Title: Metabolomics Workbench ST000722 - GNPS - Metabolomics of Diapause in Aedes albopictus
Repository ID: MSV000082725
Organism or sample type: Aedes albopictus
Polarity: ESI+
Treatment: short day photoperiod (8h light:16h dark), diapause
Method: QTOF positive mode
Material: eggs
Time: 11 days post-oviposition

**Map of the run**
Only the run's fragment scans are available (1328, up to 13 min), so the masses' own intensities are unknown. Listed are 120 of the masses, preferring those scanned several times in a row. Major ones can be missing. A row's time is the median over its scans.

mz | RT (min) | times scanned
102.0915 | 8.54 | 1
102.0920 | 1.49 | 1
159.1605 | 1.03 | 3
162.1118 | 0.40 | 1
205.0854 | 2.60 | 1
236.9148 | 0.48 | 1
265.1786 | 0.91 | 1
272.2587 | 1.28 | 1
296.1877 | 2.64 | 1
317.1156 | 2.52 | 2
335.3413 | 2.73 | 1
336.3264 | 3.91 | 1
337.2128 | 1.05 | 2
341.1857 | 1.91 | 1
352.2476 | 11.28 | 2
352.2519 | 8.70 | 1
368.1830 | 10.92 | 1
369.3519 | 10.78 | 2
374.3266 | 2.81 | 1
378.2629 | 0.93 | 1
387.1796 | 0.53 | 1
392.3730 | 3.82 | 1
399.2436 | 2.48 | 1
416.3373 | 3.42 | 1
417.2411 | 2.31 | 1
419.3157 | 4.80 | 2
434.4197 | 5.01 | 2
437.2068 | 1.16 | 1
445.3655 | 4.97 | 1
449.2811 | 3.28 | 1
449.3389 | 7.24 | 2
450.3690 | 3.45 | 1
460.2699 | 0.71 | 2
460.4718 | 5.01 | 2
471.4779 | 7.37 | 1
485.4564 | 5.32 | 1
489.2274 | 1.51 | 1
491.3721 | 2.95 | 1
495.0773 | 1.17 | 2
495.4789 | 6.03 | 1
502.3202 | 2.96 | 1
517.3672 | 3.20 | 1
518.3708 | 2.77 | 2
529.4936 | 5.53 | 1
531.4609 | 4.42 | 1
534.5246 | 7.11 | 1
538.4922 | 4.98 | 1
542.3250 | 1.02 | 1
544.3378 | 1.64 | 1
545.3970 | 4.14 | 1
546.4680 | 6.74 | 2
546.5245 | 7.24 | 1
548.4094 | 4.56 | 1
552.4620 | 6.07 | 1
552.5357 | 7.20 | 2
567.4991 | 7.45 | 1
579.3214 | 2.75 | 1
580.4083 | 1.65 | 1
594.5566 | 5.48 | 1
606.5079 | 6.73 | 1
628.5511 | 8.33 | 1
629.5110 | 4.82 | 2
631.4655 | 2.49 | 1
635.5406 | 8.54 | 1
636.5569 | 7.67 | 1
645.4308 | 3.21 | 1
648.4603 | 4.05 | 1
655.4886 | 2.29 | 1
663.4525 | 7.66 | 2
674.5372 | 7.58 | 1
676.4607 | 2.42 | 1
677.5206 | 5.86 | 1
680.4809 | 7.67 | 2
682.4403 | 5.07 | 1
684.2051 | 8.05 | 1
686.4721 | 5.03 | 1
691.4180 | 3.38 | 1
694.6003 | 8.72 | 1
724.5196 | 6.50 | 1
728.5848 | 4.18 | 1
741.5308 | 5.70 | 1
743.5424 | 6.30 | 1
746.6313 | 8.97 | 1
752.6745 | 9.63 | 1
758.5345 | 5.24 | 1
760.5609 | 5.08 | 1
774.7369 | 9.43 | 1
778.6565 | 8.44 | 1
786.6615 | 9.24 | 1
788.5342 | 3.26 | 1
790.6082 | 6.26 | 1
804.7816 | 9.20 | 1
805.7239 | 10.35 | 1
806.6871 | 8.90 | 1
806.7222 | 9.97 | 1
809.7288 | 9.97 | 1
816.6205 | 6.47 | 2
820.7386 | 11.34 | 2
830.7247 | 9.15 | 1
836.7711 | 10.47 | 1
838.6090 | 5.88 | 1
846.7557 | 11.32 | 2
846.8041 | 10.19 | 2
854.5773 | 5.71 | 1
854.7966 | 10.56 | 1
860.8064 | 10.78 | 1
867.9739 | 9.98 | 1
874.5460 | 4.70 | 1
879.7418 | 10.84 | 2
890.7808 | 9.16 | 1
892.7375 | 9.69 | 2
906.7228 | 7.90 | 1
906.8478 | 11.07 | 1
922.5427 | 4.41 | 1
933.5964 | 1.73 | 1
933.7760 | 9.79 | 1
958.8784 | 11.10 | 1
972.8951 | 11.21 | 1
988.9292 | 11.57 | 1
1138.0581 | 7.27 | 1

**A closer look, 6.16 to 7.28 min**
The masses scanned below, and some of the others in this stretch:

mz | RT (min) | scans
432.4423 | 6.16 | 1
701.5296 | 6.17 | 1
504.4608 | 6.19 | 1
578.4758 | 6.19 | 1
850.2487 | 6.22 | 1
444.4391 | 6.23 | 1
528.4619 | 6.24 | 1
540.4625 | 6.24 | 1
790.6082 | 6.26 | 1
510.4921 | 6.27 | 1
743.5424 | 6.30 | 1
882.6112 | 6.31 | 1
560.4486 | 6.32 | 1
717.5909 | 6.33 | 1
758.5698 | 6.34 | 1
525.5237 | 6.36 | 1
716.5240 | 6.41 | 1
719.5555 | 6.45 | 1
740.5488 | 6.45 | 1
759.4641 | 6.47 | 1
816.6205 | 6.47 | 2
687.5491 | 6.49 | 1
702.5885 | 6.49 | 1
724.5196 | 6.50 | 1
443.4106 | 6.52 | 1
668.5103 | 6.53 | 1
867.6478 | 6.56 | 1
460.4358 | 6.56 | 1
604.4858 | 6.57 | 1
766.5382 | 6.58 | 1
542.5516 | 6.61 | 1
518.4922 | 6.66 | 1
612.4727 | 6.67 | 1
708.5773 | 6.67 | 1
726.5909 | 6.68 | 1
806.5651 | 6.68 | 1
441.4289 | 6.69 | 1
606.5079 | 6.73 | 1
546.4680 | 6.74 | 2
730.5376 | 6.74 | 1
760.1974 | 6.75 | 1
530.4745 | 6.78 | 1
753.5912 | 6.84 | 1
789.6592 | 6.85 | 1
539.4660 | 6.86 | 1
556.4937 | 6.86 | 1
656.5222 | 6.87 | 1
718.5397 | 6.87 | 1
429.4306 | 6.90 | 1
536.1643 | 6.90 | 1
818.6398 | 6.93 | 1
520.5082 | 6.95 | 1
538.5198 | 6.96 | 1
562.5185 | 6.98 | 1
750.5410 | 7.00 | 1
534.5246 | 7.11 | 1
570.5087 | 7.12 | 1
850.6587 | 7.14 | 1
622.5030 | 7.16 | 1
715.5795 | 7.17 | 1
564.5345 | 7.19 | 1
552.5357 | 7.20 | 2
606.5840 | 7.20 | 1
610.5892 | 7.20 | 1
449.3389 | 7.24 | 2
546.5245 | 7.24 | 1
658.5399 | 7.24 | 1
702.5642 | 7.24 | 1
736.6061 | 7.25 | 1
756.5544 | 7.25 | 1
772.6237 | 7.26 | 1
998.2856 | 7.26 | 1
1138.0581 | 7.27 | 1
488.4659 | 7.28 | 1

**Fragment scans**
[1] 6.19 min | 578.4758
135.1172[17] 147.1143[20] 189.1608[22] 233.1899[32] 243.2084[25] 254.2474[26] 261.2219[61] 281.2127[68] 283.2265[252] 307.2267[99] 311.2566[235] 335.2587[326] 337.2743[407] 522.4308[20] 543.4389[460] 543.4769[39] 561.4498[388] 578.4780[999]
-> diacylglycerol; DG 32:4; C35H60O5; [M+NH4]+.
Assigned peaks: 578.4780 C35H64NO5+ precursor; 561.4498 C35H61O5+ loss of NH3; 543.4389 C35H59O4+ loss of H2O + NH3; 337.2743 C21H37O3+; 335.2587 C21H35O3+; 311.2566 C19H35O3+; 307.2267 C19H31O3+; 283.2265 C17H31O3+; 281.2127 C20H27N+•; 261.2219 C18H29O+; 254.2474 C16H32NO+; 233.1899 C16H25O+

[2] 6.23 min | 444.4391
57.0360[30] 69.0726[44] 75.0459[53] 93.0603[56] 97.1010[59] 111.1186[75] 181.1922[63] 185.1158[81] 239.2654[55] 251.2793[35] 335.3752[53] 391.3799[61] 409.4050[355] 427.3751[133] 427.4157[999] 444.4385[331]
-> Best ion formula, uncertain: C27H58NO3+. This scan alone may not settle the call. Confidence 0.67.
Assigned peaks: 444.4385 C27H58NO3+ precursor; 427.4157 C27H55O3+ loss of NH3; 409.4050 C27H53O2+ loss of H2O + NH3; 97.1010 C7H13+
Ranked candidates for C27H54O3 [M+NH4]+: omega-hydroxyheptacosanoic acid, O=C(O)CCCCCCCCCCCCCCCCCCCCCCCCCCO: 0.10; something else: 0.90

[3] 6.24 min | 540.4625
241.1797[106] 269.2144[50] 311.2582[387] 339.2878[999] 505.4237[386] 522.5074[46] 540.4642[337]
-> diacylglycerol; DG 29:2; C32H58O5; [M+NH4]+.
Assigned peaks: 540.4642 C32H62NO5+ precursor; 505.4237 C32H57O4+ loss of H2O + NH3; 339.2878 C21H39O3+; 311.2582 C19H35O3+; 241.1797 C14H25O3+

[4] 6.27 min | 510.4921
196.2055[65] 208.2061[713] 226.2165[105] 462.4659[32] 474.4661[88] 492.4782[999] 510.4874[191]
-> A weak lead: Cer 32:1;O2, C32H63NO3, [M+H]+. Confidence 0.69.
Assigned peaks: 510.4874 C32H64NO3+ precursor; 492.4782 C32H62NO2+ loss of H2O; 474.4661 C32H60NO+ loss of 2 H2O; 226.2165 C14H28NO+; 208.2061 C14H26N+; 196.2055 C13H26N+

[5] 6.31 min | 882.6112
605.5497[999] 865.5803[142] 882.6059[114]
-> C45H89NO13P+; most likely C45H85O13P as [M+NH4]+. No structure assigned. Confidence 1.00. Class: Glycerophospholipids.
Assigned peaks: 882.6059 C45H89NO13P+ precursor; 865.5803 C45H86O13P+ loss of NH3; 605.5497 C39H73O4+

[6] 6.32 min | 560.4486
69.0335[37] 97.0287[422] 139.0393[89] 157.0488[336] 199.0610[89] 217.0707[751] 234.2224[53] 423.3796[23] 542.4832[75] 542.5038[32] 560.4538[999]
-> Low-mass fragments fit 139.0393 C7H7O3+, 97.0287 C5H5O2+.

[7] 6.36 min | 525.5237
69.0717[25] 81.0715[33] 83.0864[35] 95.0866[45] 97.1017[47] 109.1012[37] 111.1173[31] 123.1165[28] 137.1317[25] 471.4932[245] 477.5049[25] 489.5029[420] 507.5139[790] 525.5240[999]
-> C34H69O3+; most likely C34H68O3 as [M+H]+. No structure assigned. Confidence 0.72.
Assigned peaks: 525.5240 C34H69O3+ precursor; 507.5139 C34H67O2+ loss of H2O; 489.5029 C34H65O+ loss of 2 H2O; 471.4932 C34H63+ loss of 3 H2O; 109.1012 C8H13+; 97.1017 C7H13+

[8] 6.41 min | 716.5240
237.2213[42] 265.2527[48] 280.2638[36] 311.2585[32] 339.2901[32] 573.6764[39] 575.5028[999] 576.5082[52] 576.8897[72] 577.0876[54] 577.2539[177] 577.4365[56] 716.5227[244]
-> [M+H]+ of PE 34:2, C39H74NO8P (rule-based lipid annotation).
Assigned peaks: 716.5227 C39H75NO8P+ precursor; 575.5028 C37H67O4+; 265.2527 C18H33O+; 237.2213 C16H29O+

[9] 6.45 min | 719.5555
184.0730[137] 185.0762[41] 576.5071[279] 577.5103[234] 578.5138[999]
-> Tentative formulas, best first: C40H76N2NaO7+ 0.08.

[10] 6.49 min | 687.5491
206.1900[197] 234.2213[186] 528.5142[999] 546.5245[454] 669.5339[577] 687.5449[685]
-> Likely the lipid PE-Cer 36:2;O2 (C38H75N2O6P, [M+H]+). Confidence 0.75.
Assigned peaks: 687.5449 C38H76N2O6P+ precursor; 669.5339 C38H74N2O5P+ loss of H2O; 546.5245 C36H68NO2+; 528.5142 C36H66NO+; 234.2213 C16H28N+; 206.1900 C14H24N+

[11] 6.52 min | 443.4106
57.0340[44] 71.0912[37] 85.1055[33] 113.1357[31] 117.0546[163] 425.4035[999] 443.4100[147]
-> Best ion formula, uncertain: C27H55O4+. This ion alone may not settle the call.

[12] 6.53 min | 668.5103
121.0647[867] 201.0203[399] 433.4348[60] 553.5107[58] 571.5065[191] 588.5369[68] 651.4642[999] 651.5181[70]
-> Best ion formula, uncertain: C38H70NO8+.

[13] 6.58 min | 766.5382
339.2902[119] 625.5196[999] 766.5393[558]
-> Composition C43H77NO8P+; not identified further. Confidence 1.00. Class: Glycerophospholipids.
Assigned peaks: 766.5393 C43H77NO8P+ precursor; 625.5196 C41H69O4+; 339.2902 C21H39O3+

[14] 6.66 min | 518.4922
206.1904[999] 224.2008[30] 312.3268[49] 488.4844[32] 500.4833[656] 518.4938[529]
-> Composition C34H64NO2+; not identified further. Confidence 1.00. Class: Fatty Acyls.
Assigned peaks: 518.4938 C34H64NO2+ precursor; 500.4833 C34H62NO+ loss of H2O; 312.3268 C20H42NO+; 206.1904 C14H24N+

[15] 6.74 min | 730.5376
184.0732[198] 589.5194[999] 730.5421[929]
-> Composition C40H77NO8P+; not identified further. Confidence 0.95. Class: Glycerophospholipids.
Assigned peaks: 730.5421 C40H77NO8P+ precursor; 589.5194 C38H69O4+; 184.0732 C5H15NO4P+

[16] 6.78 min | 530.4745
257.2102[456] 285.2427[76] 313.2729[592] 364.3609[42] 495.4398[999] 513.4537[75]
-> Best ion formula, uncertain: C31H64NO5+.
Assigned peaks: 495.4398 C31H59O4+ loss of H2O + NH3; 313.2729 C19H37O3+; 285.2427 C17H33O3+; 257.2102 C15H29O3+

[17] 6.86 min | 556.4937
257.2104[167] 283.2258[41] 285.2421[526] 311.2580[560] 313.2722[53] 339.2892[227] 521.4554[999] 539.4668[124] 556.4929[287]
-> [M+NH4]+ of DG 30:1, C33H62O5 (rule-based lipid annotation).
Assigned peaks: 556.4929 C33H66NO5+ precursor; 539.4668 C33H63O5+ loss of NH3; 521.4554 C33H61O4+ loss of H2O + NH3; 339.2892 C21H39O3+; 313.2722 C19H37O3+; 311.2580 C19H35O3+; 285.2421 C17H33O3+; 283.2258 C17H31O3+; 257.2104 C15H29O3+

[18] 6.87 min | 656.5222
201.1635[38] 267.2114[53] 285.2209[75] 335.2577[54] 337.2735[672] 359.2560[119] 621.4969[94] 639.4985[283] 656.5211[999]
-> C41H70NO5+; most likely C41H66O5 as [M+NH4]+. No structure assigned. Confidence 0.97. Class: Glycerolipids.
Assigned peaks: 656.5211 C41H70NO5+ precursor; 639.4985 C41H67O5+ loss of NH3; 359.2560 C23H35O3+; 337.2735 C21H37O3+; 335.2577 C21H35O3+; 285.2209 C20H29O+; 267.2114 C20H27+; 201.1635 C15H21+

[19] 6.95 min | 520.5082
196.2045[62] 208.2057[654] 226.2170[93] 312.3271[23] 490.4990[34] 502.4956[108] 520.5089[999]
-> Composition C34H66NO2+; not identified further. Confidence 1.00. Class: Sphingolipids.
Assigned peaks: 520.5089 C34H66NO2+ precursor; 502.4956 C34H64NO+ loss of H2O; 490.4990 C33H64NO+ loss of CH2O; 226.2170 C14H28NO+; 208.2057 C14H26N+; 196.2045 C13H26N+

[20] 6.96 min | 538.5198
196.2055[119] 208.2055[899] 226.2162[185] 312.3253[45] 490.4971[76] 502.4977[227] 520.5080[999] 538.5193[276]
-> A weak lead: Cer 34:1;O2, C34H67NO3, [M+H]+. Confidence 0.67.
Assigned peaks: 538.5193 C34H68NO3+ precursor; 520.5080 C34H66NO2+ loss of H2O; 502.4977 C34H64NO+ loss of 2 H2O; 490.4971 C33H64NO+ loss of CH4O2; 312.3253 C20H42NO+; 226.2162 C14H28NO+; 208.2055 C14H26N+; 196.2055 C13H26N+

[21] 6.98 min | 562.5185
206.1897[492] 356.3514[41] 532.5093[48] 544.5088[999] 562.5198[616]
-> Composition C36H68NO3+; not identified further. Confidence 0.99.
Assigned peaks: 562.5198 C36H68NO3+ precursor; 544.5088 C36H66NO2+ loss of H2O; 532.5093 C35H66NO2+ loss of CH2O; 356.3514 C22H46NO2+; 206.1897 C14H24N+

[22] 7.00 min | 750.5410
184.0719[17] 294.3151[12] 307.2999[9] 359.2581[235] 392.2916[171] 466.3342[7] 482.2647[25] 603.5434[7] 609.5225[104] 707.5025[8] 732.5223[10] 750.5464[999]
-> Composition C43H77NO7P+; not identified further. Confidence 1.00.
Assigned peaks: 750.5464 C43H77NO7P+ precursor; 609.5225 C41H69O3+; 482.2647 C25H41NO6P+; 359.2581 C23H35O3+; 294.3151 C20H40N+; 184.0719 C5H15NO4P+

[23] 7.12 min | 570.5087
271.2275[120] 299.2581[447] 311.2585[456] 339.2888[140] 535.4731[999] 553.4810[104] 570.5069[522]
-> diacylglycerol; DG 15:0_16:1; C34H64O5; [M+NH4]+.
Assigned peaks: 570.5069 C34H68NO5+ precursor; 553.4810 C34H65O5+ loss of NH3; 535.4731 C34H63O4+ loss of H2O + NH3; 339.2888 C21H39O3+; 311.2585 C19H35O3+; 299.2581 C18H35O3+; 271.2275 C16H31O3+

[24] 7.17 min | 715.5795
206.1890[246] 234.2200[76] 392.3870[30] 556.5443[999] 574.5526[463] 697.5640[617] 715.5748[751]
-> Best ion formula, uncertain: C40H80N2O6P+. This scan alone may not settle the call. Confidence 0.61.
Assigned peaks: 715.5748 C40H80N2O6P+ precursor; 697.5640 C40H78N2O5P+ loss of H2O; 574.5526 C38H72NO2+; 556.5443 C38H70NO+; 234.2200 C16H28N+; 206.1890 C14H24N+

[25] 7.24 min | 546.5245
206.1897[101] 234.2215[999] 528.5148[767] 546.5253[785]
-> Best ion formula, uncertain: C36H68NO2+. This ion alone may not settle the call. Confidence 0.85.
Assigned peaks: 546.5253 C36H68NO2+ precursor; 528.5148 C36H66NO+ loss of H2O; 234.2215 C16H28N+; 206.1897 C14H24N+

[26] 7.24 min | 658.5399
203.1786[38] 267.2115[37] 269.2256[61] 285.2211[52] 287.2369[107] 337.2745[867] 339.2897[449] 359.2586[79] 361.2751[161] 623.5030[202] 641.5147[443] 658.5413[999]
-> diacylglycerol; DG 38:6; C41H68O5; [M+NH4]+.
Assigned peaks: 658.5413 C41H72NO5+ precursor; 641.5147 C41H69O5+ loss of NH3; 623.5030 C41H67O4+ loss of H2O + NH3; 359.2586 C23H35O3+; 339.2897 C21H39O3+; 337.2745 C21H37O3+; 287.2369 C20H31O+; 285.2211 C20H29O+; 269.2256 C20H29+; 267.2115 C20H27+; 203.1786 C15H23+

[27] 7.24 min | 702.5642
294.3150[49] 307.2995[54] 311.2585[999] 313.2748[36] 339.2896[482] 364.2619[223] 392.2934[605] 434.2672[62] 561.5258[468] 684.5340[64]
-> Tentative formulas, best first: C43H76NO6+ 0.25.

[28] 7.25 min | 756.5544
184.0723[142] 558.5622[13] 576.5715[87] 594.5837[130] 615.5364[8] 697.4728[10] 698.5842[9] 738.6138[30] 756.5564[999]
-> Best ion formula, uncertain: C42H79NO8P+. Confidence 0.81. Class: Glycerophospholipids.
Assigned peaks: 756.5564 C42H79NO8P+ precursor; 615.5364 C40H71O4+; 594.5837 C38H76NO3+; 576.5715 C38H74NO2+; 558.5622 C38H72NO+; 184.0723 C5H15NO4P+

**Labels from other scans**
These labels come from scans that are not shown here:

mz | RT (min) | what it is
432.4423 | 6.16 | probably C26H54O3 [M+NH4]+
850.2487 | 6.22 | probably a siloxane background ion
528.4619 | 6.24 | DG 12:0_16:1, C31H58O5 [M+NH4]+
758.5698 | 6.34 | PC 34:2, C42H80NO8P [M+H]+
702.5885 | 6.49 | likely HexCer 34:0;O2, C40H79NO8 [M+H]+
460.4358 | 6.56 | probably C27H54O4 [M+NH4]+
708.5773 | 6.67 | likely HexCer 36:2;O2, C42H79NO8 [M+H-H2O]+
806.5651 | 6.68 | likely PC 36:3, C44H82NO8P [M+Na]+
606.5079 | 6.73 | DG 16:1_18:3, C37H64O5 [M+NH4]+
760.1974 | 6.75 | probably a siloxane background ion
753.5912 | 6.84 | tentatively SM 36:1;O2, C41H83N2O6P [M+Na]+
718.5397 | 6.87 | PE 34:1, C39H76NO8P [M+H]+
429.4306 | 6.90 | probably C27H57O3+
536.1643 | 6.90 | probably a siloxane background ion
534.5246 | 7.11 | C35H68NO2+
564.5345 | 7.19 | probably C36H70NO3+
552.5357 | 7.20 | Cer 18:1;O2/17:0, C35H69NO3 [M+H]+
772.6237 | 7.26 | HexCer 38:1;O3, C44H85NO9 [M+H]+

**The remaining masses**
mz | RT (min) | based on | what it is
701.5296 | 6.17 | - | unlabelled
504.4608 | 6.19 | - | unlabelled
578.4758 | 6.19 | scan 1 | DG 32:4, C35H60O5 [M+NH4]+
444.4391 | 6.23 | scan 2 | tentatively C27H58NO3+
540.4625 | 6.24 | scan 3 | DG 29:2, C32H58O5 [M+NH4]+
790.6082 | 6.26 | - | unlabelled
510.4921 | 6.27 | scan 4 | tentatively Cer 32:1;O2, C32H63NO3 [M+H]+
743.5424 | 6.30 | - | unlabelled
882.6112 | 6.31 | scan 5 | probably C45H85O13P [M+NH4]+
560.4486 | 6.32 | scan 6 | unlabelled
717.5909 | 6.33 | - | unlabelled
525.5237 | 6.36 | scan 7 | probably C34H68O3 [M+H]+
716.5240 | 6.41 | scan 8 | PE 34:2, C39H74NO8P [M+H]+
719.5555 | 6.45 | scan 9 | unlabelled
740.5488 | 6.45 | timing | probably [M+K]+ of the molecule that gives 702.5885 (likely HexCer 34:0;O2)
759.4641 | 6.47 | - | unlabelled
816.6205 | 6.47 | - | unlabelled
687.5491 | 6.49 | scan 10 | likely PE-Cer 36:2;O2, C38H75N2O6P [M+H]+
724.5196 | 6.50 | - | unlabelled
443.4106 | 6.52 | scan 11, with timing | probably [M+H]+ of the molecule that gives 460.4358 (C27H54O4)
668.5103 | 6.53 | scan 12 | tentatively C38H70NO8+
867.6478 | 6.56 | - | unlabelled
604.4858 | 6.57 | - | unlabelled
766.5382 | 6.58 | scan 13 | C43H77NO8P+
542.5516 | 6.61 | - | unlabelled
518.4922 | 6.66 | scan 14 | C34H64NO2+
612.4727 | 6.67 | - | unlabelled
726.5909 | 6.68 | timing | probably [M+H]+ of the molecule that gives 708.5773 (likely HexCer 36:2;O2)
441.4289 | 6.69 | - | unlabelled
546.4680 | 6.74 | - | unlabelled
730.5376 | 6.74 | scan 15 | C40H77NO8P+
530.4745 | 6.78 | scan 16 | tentatively C31H64NO5+
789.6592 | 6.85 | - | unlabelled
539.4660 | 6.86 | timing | probably [M+H]+ of the molecule that gives 556.4937 (DG 30:1)
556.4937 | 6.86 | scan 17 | DG 30:1, C33H62O5 [M+NH4]+
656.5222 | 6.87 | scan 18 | probably C41H66O5 [M+NH4]+
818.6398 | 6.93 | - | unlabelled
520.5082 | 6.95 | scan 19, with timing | probably [M+H-H2O]+ of the molecule that gives 538.5198 (tentatively Cer 34:1;O2)
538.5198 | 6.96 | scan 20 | tentatively Cer 34:1;O2, C34H67NO3 [M+H]+
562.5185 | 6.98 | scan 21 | C36H68NO3+
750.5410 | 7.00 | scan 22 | C43H77NO7P+
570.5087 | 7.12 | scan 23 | DG 15:0_16:1, C34H64O5 [M+NH4]+
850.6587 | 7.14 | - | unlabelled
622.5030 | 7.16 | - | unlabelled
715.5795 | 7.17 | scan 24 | tentatively C40H80N2O6P+
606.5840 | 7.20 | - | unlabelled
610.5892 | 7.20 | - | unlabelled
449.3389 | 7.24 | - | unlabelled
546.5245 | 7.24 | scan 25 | tentatively C36H68NO2+
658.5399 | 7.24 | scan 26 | DG 38:6, C41H68O5 [M+NH4]+
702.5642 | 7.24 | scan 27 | unlabelled
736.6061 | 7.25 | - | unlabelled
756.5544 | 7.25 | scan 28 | tentatively C42H79NO8P+
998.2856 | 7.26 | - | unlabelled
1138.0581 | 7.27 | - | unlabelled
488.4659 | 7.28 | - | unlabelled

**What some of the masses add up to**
- At 6.49 min, 2 masses probably come from one molecule, likely HexCer 34:0;O2 (C40H79NO8): 702.5885 [M+H]+ and 740.5488 [M+K]+.
- At 6.56 min, 2 masses probably come from one molecule, C27H54O4: 460.4358 [M+NH4]+ and 443.4106 [M+H]+.
- At 6.67 min, 2 masses probably come from one molecule, likely HexCer 36:2;O2 (C42H79NO8): 708.5773 [M+H-H2O]+ and 726.5909 [M+H]+.
- At 6.86 min, 2 masses probably come from one molecule, DG 30:1 (C33H62O5): 556.4937 [M+NH4]+ and 539.4660 [M+H]+.
- At 6.96 min, 2 masses probably come from one molecule, tentatively Cer 34:1;O2 (C34H67NO3): 538.5198 [M+H]+ and 520.5082 [M+H-H2O]+.